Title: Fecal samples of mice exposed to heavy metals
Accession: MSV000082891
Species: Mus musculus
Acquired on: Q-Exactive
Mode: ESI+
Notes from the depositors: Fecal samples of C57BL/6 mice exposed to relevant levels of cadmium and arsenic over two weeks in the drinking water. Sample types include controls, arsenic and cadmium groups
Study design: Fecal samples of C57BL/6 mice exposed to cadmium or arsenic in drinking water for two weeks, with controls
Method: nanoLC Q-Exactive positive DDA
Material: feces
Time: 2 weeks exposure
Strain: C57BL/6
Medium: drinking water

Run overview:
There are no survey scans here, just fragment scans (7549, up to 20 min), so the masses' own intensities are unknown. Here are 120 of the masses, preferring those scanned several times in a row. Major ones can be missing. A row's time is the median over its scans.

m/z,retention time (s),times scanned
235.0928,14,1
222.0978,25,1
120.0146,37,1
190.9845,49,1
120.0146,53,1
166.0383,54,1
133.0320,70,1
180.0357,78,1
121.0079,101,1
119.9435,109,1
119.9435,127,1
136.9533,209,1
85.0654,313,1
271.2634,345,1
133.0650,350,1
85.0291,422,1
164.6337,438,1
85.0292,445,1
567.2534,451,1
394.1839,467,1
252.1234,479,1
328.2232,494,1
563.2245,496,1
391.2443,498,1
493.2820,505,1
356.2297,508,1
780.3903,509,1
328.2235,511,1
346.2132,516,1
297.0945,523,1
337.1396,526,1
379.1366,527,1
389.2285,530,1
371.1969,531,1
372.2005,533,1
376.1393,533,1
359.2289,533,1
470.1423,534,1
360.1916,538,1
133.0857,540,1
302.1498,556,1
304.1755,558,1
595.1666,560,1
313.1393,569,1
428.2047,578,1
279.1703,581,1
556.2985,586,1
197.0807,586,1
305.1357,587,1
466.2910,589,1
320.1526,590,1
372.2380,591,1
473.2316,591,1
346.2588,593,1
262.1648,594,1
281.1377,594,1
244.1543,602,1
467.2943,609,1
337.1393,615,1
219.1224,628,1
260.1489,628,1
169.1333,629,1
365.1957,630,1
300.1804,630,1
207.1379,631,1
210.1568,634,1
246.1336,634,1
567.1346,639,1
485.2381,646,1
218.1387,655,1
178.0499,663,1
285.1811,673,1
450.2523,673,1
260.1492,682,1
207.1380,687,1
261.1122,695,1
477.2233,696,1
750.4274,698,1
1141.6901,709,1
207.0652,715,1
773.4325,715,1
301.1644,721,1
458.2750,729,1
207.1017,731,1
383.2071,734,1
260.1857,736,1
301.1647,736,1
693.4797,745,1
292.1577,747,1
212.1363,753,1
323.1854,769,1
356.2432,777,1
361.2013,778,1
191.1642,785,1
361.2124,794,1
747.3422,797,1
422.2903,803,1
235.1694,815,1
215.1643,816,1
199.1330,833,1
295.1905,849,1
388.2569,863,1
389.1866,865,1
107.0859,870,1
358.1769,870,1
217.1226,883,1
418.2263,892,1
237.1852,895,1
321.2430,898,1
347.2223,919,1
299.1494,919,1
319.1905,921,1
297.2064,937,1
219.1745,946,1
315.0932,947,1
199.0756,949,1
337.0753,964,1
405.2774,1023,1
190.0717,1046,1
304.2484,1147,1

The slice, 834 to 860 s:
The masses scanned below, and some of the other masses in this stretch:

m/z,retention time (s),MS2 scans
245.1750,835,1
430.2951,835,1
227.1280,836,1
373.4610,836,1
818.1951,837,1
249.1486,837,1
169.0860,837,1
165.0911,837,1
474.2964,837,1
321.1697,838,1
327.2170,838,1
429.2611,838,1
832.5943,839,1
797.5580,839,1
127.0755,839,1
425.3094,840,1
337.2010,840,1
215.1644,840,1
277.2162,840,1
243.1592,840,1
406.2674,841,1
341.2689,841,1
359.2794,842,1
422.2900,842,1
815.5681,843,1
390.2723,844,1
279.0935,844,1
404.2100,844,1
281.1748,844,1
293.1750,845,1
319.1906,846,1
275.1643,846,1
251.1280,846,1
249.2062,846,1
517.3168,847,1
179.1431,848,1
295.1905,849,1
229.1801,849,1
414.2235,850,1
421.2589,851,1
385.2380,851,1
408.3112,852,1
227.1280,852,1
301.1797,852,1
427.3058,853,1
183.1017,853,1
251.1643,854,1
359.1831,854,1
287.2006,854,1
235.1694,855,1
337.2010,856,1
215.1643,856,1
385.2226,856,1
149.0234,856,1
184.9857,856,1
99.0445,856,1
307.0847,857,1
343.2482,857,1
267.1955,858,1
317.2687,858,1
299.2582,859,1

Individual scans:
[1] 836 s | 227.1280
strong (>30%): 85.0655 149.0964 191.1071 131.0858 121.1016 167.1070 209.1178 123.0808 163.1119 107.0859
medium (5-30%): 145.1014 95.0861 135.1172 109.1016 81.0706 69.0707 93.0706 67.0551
Likely 12-hydroxyjasmonic acid, O=C(O)CC1CCC(=O)C1CC=CCCO or a close isomer (C12H18O4, [M+H]+).
Possible structures for C12H18O4 [M+H]+ (probability): 12-hydroxyjasmonic acid, O=C(O)CC1CCC(=O)C1CC=CCCO: 42%; 5-[2-(5-acetyloxolan-2-yl)ethyl]oxolan-2-one, CC(=O)C1CCC(CCC2CCC(=O)O2)O1: 3%; other: 55%
Peaks: m/z 67.0551 C5H7+; m/z 69.0707 C5H9+; m/z 81.0706 C6H9+; m/z 85.0655 C5H9O+; m/z 93.0706 C7H9+; m/z 95.0861 C7H11+; m/z 107.0859 C8H11+; m/z 109.1016 C8H13+; m/z 121.1016 C9H13+; m/z 123.0808 C8H11O+; m/z 131.0858 C10H11+; m/z 135.1172 C10H15+; m/z 145.1014 C11H13+; m/z 149.0964 C10H13O+; m/z 163.1119 C11H15O+; m/z 167.1070 C10H15O2+; m/z 191.1071 C12H15O2+; m/z 209.1178 C12H17O3+

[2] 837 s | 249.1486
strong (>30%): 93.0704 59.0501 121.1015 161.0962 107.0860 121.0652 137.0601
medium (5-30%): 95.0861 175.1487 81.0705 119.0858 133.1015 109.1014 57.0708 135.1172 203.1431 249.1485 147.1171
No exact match. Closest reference: 2-(cyclohex-1-en-1-yl)-2-(4-methoxyphenyl)acetic acid, COc1ccc(C(C(=O)O)C2=CCCCC2)cc1 ([M+H]+ 247.1329), shifted by +2.0157 (+H2). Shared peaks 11, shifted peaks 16. Ion C15H21O3+, neutral C15H20O3. The scaffold is a hypothesis.
Peaks: m/z 57.0708 C4H9+; m/z 59.0501 C3H7O+; m/z 81.0705 C6H9+; m/z 93.0704 C7H9+; m/z 95.0861 C7H11+; m/z 107.0860 C8H11+; m/z 109.1014 C8H13+; m/z 119.0858 C9H11+; m/z 121.0652 C8H9O+; m/z 121.1015 C9H13+; m/z 133.1015 C10H13+; m/z 137.0601 C8H9O2+; m/z 147.1171 C11H15+; m/z 161.0962 C11H13O+; m/z 175.1487 C13H19+; m/z 203.1431 C14H19O+; m/z 249.1485 C15H21O3+ (precursor)

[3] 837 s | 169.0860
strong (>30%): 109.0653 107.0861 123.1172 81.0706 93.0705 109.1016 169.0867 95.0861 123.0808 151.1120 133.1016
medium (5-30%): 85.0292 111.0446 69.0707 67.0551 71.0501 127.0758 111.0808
Ion C9H13O3+, likely [M+H]+ of C9H12O3; structure open.
Peaks: m/z 67.0551 C5H7+; m/z 69.0707 C5H9+; m/z 71.0501 C4H7O+; m/z 81.0706 C6H9+; m/z 85.0292 C4H5O2+; m/z 93.0705 C7H9+; m/z 95.0861 C7H11+; m/z 107.0861 C8H11+; m/z 109.0653 C7H9O+; m/z 111.0446 C6H7O2+; m/z 111.0808 C7H11O+; m/z 123.0808 C8H11O+; m/z 127.0758 C7H11O2+; m/z 169.0867 C9H13O3+ (precursor)

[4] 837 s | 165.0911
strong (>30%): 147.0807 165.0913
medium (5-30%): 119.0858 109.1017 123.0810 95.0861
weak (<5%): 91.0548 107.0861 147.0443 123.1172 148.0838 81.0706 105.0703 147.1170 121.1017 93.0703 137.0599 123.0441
Ion formula C10H13O2+; adduct and structure open.
Peaks: m/z 91.0548 C7H7+; m/z 95.0861 C7H11+; m/z 107.0861 C8H11+; m/z 109.1017 C8H13+; m/z 119.0858 C9H11+; m/z 123.0810 C8H11O+; m/z 147.0807 C10H11O+; m/z 165.0913 C10H13O2+ (precursor)

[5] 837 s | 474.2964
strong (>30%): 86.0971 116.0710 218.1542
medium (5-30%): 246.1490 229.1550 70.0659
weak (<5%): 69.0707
Ion formula C26H40N3O5+; adduct and structure open.
Peaks: m/z 70.0659 C4H8N+; m/z 86.0971 C5H12N+; m/z 116.0710 C5H10NO2+; m/z 218.1542 C14H20NO+; m/z 229.1550 C11H21N2O3+; m/z 246.1490 C15H20NO2+

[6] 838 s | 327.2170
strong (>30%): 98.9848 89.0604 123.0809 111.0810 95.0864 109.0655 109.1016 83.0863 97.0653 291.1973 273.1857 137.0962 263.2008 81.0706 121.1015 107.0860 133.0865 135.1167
Ion C18H31O5+, likely [M+H]+ of C18H30O5; structure open. A better scan would help confirm this.
Peaks: m/z 81.0706 C6H9+; m/z 83.0863 C6H11+; m/z 95.0864 C7H11+; m/z 97.0653 C6H9O+; m/z 107.0860 C8H11+; m/z 109.0655 C7H9O+; m/z 109.1016 C8H13+; m/z 111.0810 C7H11O+; m/z 121.1015 C9H13+; m/z 123.0809 C8H11O+; m/z 135.1167 C10H15+; m/z 137.0962 C9H13O+; m/z 263.2008 C17H27O2+; m/z 273.1857 C18H25O2+; m/z 291.1973 C18H27O3+

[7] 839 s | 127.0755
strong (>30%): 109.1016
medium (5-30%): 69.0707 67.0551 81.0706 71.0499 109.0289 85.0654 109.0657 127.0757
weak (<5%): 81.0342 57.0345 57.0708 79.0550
Ion C7H11O2+, likely [M+H]+ of C7H10O2; structure open. Some main peaks are unassigned, so the spectrum may be mixed.

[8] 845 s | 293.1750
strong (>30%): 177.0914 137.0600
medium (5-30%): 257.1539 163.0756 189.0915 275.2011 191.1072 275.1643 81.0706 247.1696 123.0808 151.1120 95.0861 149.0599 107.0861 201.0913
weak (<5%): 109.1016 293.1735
Ion formula C17H25O4+; adduct and structure open.
Peaks: m/z 81.0706 C6H9+; m/z 95.0861 C7H11+; m/z 107.0861 C8H11+; m/z 109.1016 C8H13+; m/z 123.0808 C8H11O+; m/z 137.0600 C8H9O2+; m/z 149.0599 C9H9O2+; m/z 151.1120 C10H15O+; m/z 163.0756 C10H11O2+; m/z 177.0914 C11H13O2+; m/z 189.0915 C12H13O2+; m/z 191.1072 C12H15O2+; m/z 247.1696 C16H23O2+; m/z 257.1539 C17H21O2+; m/z 275.1643 C17H23O3+; m/z 293.1735 C17H25O4+ (precursor)

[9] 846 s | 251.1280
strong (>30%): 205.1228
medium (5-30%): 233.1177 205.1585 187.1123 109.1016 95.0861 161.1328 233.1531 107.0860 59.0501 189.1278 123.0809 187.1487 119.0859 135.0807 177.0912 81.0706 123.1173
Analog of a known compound (CC(C(=O)O)=C1CCC2(C)CCC(O)C(C)C2C1=O); mass difference -16.0313, -CH4. 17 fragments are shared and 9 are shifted. Likely C14H18O4, observed as [M+H]+. The formula is firmer than the structure.
Peaks: m/z 81.0706 C6H9+; m/z 95.0861 C7H11+; m/z 107.0860 C8H11+; m/z 109.1016 C8H13+; m/z 119.0859 C9H11+; m/z 123.0809 C8H11O+; m/z 161.1328 C12H17+; m/z 187.1123 C13H15O+; m/z 189.1278 C13H17O+; m/z 205.1228 C13H17O2+; m/z 233.1177 C14H17O3+

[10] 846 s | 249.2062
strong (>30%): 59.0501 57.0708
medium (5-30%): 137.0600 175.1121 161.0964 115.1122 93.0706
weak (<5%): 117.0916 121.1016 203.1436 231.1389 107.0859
Ion C13H29O4+, likely [M+H]+ of C13H28O4; structure open.
Peaks: m/z 57.0708 C4H9+; m/z 59.0501 C3H7O+; m/z 93.0706 C7H9+; m/z 115.1122 C7H15O+; m/z 117.0916 C6H13O2+

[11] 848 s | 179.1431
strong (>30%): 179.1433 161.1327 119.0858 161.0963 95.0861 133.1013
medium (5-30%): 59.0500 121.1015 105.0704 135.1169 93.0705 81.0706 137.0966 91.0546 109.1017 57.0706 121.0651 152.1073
Ion formula C12H19O+; adduct and structure open.
Peaks: m/z 57.0706 C4H9+; m/z 59.0500 C3H7O+; m/z 81.0706 C6H9+; m/z 91.0546 C7H7+; m/z 93.0705 C7H9+; m/z 95.0861 C7H11+; m/z 105.0704 C8H9+; m/z 109.1017 C8H13+; m/z 119.0858 C9H11+; m/z 121.0651 C8H9O+; m/z 121.1015 C9H13+; m/z 133.1013 C10H13+; m/z 135.1169 C10H15+; m/z 137.0966 C9H13O+; m/z 161.1327 C12H17+; m/z 179.1433 C12H19O+ (precursor)

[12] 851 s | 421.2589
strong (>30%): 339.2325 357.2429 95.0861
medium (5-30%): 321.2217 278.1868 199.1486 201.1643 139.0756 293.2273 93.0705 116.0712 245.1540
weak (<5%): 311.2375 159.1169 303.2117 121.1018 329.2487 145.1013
Ion C24H37O6+, likely [M+H]+ of C24H36O6; structure open.
Peaks: m/z 93.0705 C7H9+; m/z 95.0861 C7H11+; m/z 139.0756 C8H11O2+; m/z 199.1486 C15H19+; m/z 201.1643 C15H21+; m/z 245.1540 C16H21O2+; m/z 293.2273 C22H29+; m/z 321.2217 C23H29O+; m/z 339.2325 C23H31O2+; m/z 357.2429 C23H33O3+

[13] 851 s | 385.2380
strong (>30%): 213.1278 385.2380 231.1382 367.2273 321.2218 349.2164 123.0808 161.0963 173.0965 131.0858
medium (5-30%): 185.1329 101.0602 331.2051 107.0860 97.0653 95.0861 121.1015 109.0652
Ion formula C24H33O4+; adduct and structure open.
Possible structures for C24H32O4 [M+H]+ (probability): CC(CCC(=O)O)C1CCC2C3C=CC4=CC(=O)CCC4(C)C3CC(=O)C12C: 24%; other: 76%
Peaks: m/z 95.0861 C7H11+; m/z 97.0653 C6H9O+; m/z 101.0602 C5H9O2+; m/z 107.0860 C8H11+; m/z 109.0652 C7H9O+; m/z 121.1015 C9H13+; m/z 123.0808 C8H11O+; m/z 131.0858 C10H11+; m/z 161.0963 C11H13O+; m/z 173.0965 C12H13O+; m/z 185.1329 C14H17+; m/z 213.1278 C15H17O+; m/z 231.1382 C15H19O2+; m/z 321.2218 C23H29O+; m/z 349.2164 C24H29O2+; m/z 367.2273 C24H31O3+; m/z 385.2380 C24H33O4+ (precursor)

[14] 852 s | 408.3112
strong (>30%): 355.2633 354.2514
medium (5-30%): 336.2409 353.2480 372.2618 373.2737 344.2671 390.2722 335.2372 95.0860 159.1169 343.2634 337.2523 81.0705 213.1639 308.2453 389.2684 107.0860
Ion formula C24H42NO4+; adduct and structure open. A better scan would help confirm this. Some main peaks are unassigned, so the spectrum may be mixed.

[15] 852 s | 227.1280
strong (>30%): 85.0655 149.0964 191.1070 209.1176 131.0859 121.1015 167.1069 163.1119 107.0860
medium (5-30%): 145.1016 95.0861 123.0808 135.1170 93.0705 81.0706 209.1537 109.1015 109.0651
Likely 12-hydroxyjasmonic acid, O=C(O)CC1CCC(=O)C1CC=CCCO or a close isomer (C12H18O4, [M+H]+).
Possible structures for C12H18O4 [M+H]+ (probability): 12-hydroxyjasmonic acid, O=C(O)CC1CCC(=O)C1CC=CCCO: 42%; 5-[2-(5-acetyloxolan-2-yl)ethyl]oxolan-2-one, CC(=O)C1CCC(CCC2CCC(=O)O2)O1: 3%; other: 55%
Peaks: m/z 81.0706 C6H9+; m/z 85.0655 C5H9O+; m/z 93.0705 C7H9+; m/z 95.0861 C7H11+; m/z 107.0860 C8H11+; m/z 109.0651 C7H9O+; m/z 109.1015 C8H13+; m/z 121.1015 C9H13+; m/z 123.0808 C8H11O+; m/z 131.0859 C10H11+; m/z 135.1170 C10H15+; m/z 145.1016 C11H13+; m/z 149.0964 C10H13O+; m/z 163.1119 C11H15O+; m/z 167.1069 C10H15O2+; m/z 191.1070 C12H15O2+; m/z 209.1176 C12H17O3+

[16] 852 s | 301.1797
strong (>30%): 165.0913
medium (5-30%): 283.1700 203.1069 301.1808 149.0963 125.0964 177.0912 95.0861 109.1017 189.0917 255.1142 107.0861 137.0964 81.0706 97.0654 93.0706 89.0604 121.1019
Ion formula C19H25O3+; adduct and structure open.
Peaks: m/z 81.0706 C6H9+; m/z 93.0706 C7H9+; m/z 95.0861 C7H11+; m/z 97.0654 C6H9O+; m/z 107.0861 C8H11+; m/z 109.1017 C8H13+; m/z 121.1019 C9H13+; m/z 125.0964 C8H13O+; m/z 137.0964 C9H13O+; m/z 149.0963 C10H13O+; m/z 165.0913 C10H13O2+; m/z 177.0912 C11H13O2+; m/z 189.0917 C12H13O2+; m/z 203.1069 C13H15O2+; m/z 283.1700 C19H23O2+; m/z 301.1808 C19H25O3+ (precursor)

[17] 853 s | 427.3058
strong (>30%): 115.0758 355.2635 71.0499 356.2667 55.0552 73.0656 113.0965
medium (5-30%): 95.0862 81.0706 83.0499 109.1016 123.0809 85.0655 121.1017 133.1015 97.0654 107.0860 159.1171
Tentative composition C24H43O6+.
Peaks: m/z 55.0552 C4H7+; m/z 71.0499 C4H7O+; m/z 73.0656 C4H9O+; m/z 81.0706 C6H9+; m/z 83.0499 C5H7O+; m/z 85.0655 C5H9O+; m/z 95.0862 C7H11+; m/z 97.0654 C6H9O+; m/z 107.0860 C8H11+; m/z 109.1016 C8H13+; m/z 113.0965 C7H13O+; m/z 115.0758 C6H11O2+; m/z 121.1017 C9H13+; m/z 123.0809 C8H11O+; m/z 133.1015 C10H13+; m/z 159.1171 C12H15+; m/z 355.2635 C24H35O2+

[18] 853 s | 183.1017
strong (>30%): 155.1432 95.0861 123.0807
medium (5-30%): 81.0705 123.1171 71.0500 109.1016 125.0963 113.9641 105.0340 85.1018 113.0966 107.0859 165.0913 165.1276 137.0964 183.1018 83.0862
Ion C10H15O3+, likely [M+H]+ of C10H14O3; structure open.
Peaks: m/z 71.0500 C4H7O+; m/z 81.0705 C6H9+; m/z 83.0862 C6H11+; m/z 85.1018 C6H13+; m/z 95.0861 C7H11+; m/z 105.0340 C7H5O+; m/z 107.0859 C8H11+; m/z 109.1016 C8H13+; m/z 113.0966 C7H13O+; m/z 123.0807 C8H11O+; m/z 125.0963 C8H13O+; m/z 137.0964 C9H13O+; m/z 165.0913 C10H13O2+; m/z 183.1018 C10H15O3+ (precursor)

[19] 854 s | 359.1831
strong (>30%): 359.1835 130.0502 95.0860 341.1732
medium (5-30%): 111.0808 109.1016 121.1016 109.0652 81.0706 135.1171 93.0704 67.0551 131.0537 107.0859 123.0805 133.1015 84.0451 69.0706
Tentative composition C19H28NaO5+.
Peaks: m/z 67.0551 C5H7+; m/z 69.0706 C5H9+; m/z 81.0706 C6H9+; m/z 93.0704 C7H9+; m/z 95.0860 C7H11+; m/z 107.0859 C8H11+; m/z 109.0652 C7H9O+; m/z 109.1016 C8H13+; m/z 111.0808 C7H11O+; m/z 121.1016 C9H13+; m/z 123.0805 C8H11O+; m/z 133.1015 C10H13+; m/z 135.1171 C10H15+; m/z 341.1732 C19H26NaO4+; m/z 359.1835 C19H28NaO5+ (precursor)

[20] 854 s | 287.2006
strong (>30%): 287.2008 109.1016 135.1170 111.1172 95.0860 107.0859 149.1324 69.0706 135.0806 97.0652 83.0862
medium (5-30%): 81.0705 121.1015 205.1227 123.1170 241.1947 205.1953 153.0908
Ion formula C19H27O2+; adduct and structure open.
Peaks: m/z 69.0706 C5H9+; m/z 81.0705 C6H9+; m/z 83.0862 C6H11+; m/z 95.0860 C7H11+; m/z 97.0652 C6H9O+; m/z 107.0859 C8H11+; m/z 109.1016 C8H13+; m/z 111.1172 C8H15+; m/z 121.1015 C9H13+; m/z 123.1170 C9H15+; m/z 135.0806 C9H11O+; m/z 135.1170 C10H15+; m/z 149.1324 C11H17+; m/z 153.0908 C9H13O2+; m/z 205.1227 C13H17O2+; m/z 205.1953 C15H25+; m/z 287.2008 C19H27O2+ (precursor)

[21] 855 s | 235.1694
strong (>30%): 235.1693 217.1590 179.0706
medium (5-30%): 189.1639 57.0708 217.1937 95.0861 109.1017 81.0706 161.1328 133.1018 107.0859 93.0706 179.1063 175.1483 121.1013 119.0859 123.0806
Ion formula C15H23O2+; adduct and structure open.
Peaks: m/z 57.0708 C4H9+; m/z 81.0706 C6H9+; m/z 93.0706 C7H9+; m/z 95.0861 C7H11+; m/z 107.0859 C8H11+; m/z 109.1017 C8H13+; m/z 119.0859 C9H11+; m/z 121.1013 C9H13+; m/z 123.0806 C8H11O+; m/z 133.1018 C10H13+; m/z 161.1328 C12H17+; m/z 175.1483 C13H19+; m/z 189.1639 C14H21+; m/z 217.1590 C15H21O+; m/z 235.1693 C15H23O2+ (precursor)

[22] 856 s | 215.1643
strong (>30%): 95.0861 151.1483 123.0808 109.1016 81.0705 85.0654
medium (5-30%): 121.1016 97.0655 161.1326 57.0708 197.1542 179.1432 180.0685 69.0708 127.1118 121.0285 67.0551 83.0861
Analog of 3-Hydroxydecanoic acid (CCCCCCCC(O)CC(=O)O); mass difference +26.0157, +C2H2. 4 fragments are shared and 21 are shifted. Likely C12H22O3, observed as [M+H]+. The scaffold is a hypothesis.
Peaks: m/z 57.0708 C4H9+; m/z 67.0551 C5H7+; m/z 69.0708 C5H9+; m/z 81.0705 C6H9+; m/z 83.0861 C6H11+; m/z 85.0654 C5H9O+; m/z 95.0861 C7H11+; m/z 97.0655 C6H9O+; m/z 109.1016 C8H13+; m/z 121.1016 C9H13+; m/z 161.1326 C12H17+; m/z 179.1432 C12H19O+

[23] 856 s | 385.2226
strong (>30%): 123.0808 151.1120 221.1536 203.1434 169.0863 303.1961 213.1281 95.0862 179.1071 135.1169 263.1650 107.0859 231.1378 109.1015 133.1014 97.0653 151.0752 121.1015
Ion C20H33O7+, likely [M+H]+ of C20H32O7; structure open.
Peaks: m/z 95.0862 C7H11+; m/z 97.0653 C6H9O+; m/z 107.0859 C8H11+; m/z 109.1015 C8H13+; m/z 121.1015 C9H13+; m/z 123.0808 C8H11O+; m/z 133.1014 C10H13+; m/z 135.1169 C10H15+; m/z 151.0752 C9H11O2+; m/z 151.1120 C10H15O+; m/z 169.0863 C9H13O3+; m/z 179.1071 C11H15O2+; m/z 203.1434 C14H19O+; m/z 221.1536 C14H21O2+; m/z 263.1650 C16H23O3+; m/z 303.1961 C19H27O3+

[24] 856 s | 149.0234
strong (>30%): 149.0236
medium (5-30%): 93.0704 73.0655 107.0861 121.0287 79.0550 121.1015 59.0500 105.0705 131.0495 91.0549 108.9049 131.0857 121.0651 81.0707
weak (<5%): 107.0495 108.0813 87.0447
Tentative composition C8H5O3+. This spectrum alone may not be enough to confirm it.

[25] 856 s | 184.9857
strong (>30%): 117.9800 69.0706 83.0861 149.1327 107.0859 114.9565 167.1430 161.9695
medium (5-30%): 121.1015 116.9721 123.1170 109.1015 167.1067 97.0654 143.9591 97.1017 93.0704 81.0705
No formula scored well. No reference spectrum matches.

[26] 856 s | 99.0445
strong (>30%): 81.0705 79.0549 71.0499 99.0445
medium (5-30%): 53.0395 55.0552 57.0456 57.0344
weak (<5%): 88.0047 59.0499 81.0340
Tentative composition C5H7O2+.

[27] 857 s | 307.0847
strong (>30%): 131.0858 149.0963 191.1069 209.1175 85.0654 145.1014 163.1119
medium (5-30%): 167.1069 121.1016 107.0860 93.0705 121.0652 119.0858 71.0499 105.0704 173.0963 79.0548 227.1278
Tentative composition C12H19O7S+.
Possible structures for C12H18O7S [M+H]+ (probability): Sulfo jasmonate, O=C(O)CC1CCC(=O)C1CC=CCCOS(=O)(=O)O: 24%; CC(C=CCC1C(=O)CCC1CC(=O)O)OS(=O)(=O)O: 6%; other: 70%
Peaks: m/z 71.0499 C4H7O+; m/z 79.0548 C6H7+; m/z 85.0654 C5H9O+; m/z 93.0705 C7H9+; m/z 105.0704 C8H9+; m/z 107.0860 C8H11+; m/z 119.0858 C9H11+; m/z 121.0652 C8H9O+; m/z 121.1016 C9H13+; m/z 131.0858 C10H11+; m/z 145.1014 C11H13+; m/z 149.0963 C10H13O+; m/z 163.1119 C11H15O+; m/z 167.1069 C10H15O2+; m/z 209.1175 C12H17O3+; m/z 227.1278 C12H19O4+

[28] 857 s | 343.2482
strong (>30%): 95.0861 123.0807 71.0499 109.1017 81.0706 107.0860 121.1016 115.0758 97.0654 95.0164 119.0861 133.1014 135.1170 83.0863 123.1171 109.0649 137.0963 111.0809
Ion formula C19H35O5+; adduct and structure open.
Peaks: m/z 71.0499 C4H7O+; m/z 81.0706 C6H9+; m/z 83.0863 C6H11+; m/z 95.0861 C7H11+; m/z 97.0654 C6H9O+; m/z 107.0860 C8H11+; m/z 109.0649 C7H9O+; m/z 109.1017 C8H13+; m/z 111.0809 C7H11O+; m/z 115.0758 C6H11O2+; m/z 119.0861 C9H11+; m/z 121.1016 C9H13+; m/z 123.0807 C8H11O+; m/z 123.1171 C9H15+; m/z 133.1014 C10H13+; m/z 135.1170 C10H15+; m/z 137.0963 C9H13O+

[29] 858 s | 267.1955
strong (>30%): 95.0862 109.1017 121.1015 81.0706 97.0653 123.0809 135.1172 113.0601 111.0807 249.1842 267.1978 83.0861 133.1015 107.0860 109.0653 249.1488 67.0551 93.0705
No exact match. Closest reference: Walleminone, C=C1CC(O)C(O)C(C)C(=O)CC2C1CC2(C)C ([M+H]+ 253.1798), shifted by +14.0157 (+CH2). (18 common, 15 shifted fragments) Formula C16H26O3, [M+H]+. Treat the relationship as a lead only.
Peaks: m/z 67.0551 C5H7+; m/z 81.0706 C6H9+; m/z 83.0861 C6H11+; m/z 93.0705 C7H9+; m/z 95.0862 C7H11+; m/z 97.0653 C6H9O+; m/z 107.0860 C8H11+; m/z 109.0653 C7H9O+; m/z 109.1017 C8H13+; m/z 111.0807 C7H11O+; m/z 113.0601 C6H9O2+; m/z 121.1015 C9H13+; m/z 123.0809 C8H11O+; m/z 133.1015 C10H13+; m/z 135.1172 C10H15+; m/z 267.1978 C16H27O3+ (precursor)

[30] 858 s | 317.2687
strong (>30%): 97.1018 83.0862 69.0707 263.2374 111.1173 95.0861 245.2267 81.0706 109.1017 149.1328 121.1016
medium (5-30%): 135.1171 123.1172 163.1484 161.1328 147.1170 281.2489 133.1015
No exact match. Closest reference: 8-hydroxy-8-(3-octyloxiran-2-yl)octanoic acid, CCCCCCCCC1OC1C(O)CCCCCCC(=O)O ([M+H]+ 315.2530), shifted by +2.0157 (+H2). (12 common, 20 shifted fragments) Likely C18H36O4, observed as [M+H]+. The scaffold is a hypothesis.
Peaks: m/z 81.0706 C6H9+; m/z 83.0862 C6H11+; m/z 95.0861 C7H11+; m/z 97.1018 C7H13+; m/z 109.1017 C8H13+; m/z 111.1173 C8H15+; m/z 121.1016 C9H13+; m/z 123.1172 C9H15+; m/z 133.1015 C10H13+; m/z 135.1171 C10H15+; m/z 147.1170 C11H15+; m/z 149.1328 C11H17+; m/z 161.1328 C12H17+; m/z 163.1484 C12H19+; m/z 245.2267 C18H29+; m/z 263.2374 C18H31O+; m/z 281.2489 C18H33O2+

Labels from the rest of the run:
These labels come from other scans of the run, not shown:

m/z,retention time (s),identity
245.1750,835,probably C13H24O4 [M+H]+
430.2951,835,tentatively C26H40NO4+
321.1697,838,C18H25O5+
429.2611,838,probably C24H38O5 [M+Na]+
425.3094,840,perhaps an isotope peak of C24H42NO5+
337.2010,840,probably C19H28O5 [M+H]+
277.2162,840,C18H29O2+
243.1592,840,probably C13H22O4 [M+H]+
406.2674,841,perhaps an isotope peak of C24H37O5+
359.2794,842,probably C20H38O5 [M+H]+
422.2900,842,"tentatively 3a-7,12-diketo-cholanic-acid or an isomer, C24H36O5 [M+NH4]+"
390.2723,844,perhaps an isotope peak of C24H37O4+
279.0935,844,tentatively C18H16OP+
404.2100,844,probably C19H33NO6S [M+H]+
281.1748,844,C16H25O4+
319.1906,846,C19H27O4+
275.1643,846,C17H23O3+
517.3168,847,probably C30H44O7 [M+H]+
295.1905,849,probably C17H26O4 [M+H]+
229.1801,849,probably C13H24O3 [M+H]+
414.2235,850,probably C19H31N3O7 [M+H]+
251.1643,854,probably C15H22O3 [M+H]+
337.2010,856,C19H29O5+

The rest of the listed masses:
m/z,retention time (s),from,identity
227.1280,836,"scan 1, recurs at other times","likely 12-hydroxyjasmonic acid or an isomer, C12H18O4 [M+H]+ (perhaps background, or a peak's tail)"
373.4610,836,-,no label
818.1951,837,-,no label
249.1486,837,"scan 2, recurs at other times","probably C15H20O3 [M+H]+ (perhaps background, or a peak's tail)"
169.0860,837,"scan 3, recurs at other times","probably C9H12O3 [M+H]+ (perhaps background, or a peak's tail)"
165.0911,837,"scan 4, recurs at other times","C10H13O2+ (perhaps background, or a peak's tail)"
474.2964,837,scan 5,C26H40N3O5+
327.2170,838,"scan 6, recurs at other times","probably C18H30O5 [M+H]+ (perhaps background, or a peak's tail)"
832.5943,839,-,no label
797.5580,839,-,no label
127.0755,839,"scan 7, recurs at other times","probably C7H10O2 [M+H]+ (the spectrum may be mixed) (perhaps background, or a peak's tail)"
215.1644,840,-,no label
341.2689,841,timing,probably [M+H-H2O]+ of the molecule that gives 359.2794 (C20H38O5)
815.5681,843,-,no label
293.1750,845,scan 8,C17H25O4+
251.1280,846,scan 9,probably C14H18O4 [M+H]+
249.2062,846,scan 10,probably C13H28O4 [M+H]+
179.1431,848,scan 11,C12H19O+
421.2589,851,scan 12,probably C24H36O6 [M+H]+
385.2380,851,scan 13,C24H33O4+
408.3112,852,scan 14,probably C24H42NO4+ (the spectrum may be mixed)
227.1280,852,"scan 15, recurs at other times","likely 12-hydroxyjasmonic acid or an isomer, C12H18O4 [M+H]+ (perhaps background, or a peak's tail)"
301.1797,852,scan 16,C19H25O3+
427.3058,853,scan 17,tentatively C24H43O6+
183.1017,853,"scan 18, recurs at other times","probably C10H14O3 [M+H]+ (perhaps background, or a peak's tail)"
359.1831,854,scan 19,tentatively C19H28NaO5+
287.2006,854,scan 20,C19H27O2+
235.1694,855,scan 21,C15H23O2+
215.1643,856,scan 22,probably C12H22O3 [M+H]+
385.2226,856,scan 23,probably C20H32O7 [M+H]+
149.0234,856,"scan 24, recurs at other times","tentatively C8H5O3+ (perhaps background, or a peak's tail)"
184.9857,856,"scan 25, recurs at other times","no label (perhaps background, or a peak's tail)"
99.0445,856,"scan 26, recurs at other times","tentatively C5H7O2+ (perhaps background, or a peak's tail)"
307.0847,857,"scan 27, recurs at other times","tentatively C12H19O7S+ (perhaps background, or a peak's tail)"
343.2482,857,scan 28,C19H35O5+
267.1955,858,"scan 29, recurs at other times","probably C16H26O3 [M+H]+ (perhaps background, or a peak's tail)"
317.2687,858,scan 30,probably C18H36O4 [M+H]+
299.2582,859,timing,probably [M+H-H2O]+ of the molecule that gives 317.2687 (C18H36O4)

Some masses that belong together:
- At 842 s, 2 masses probably come from one molecule, C20H38O5: 359.2794 [M+H]+ and 341.2689 [M+H-H2O]+.
- At 858 s, 2 masses probably come from one molecule, C18H36O4: 317.2687 [M+H]+ and 299.2582 [M+H-H2O]+.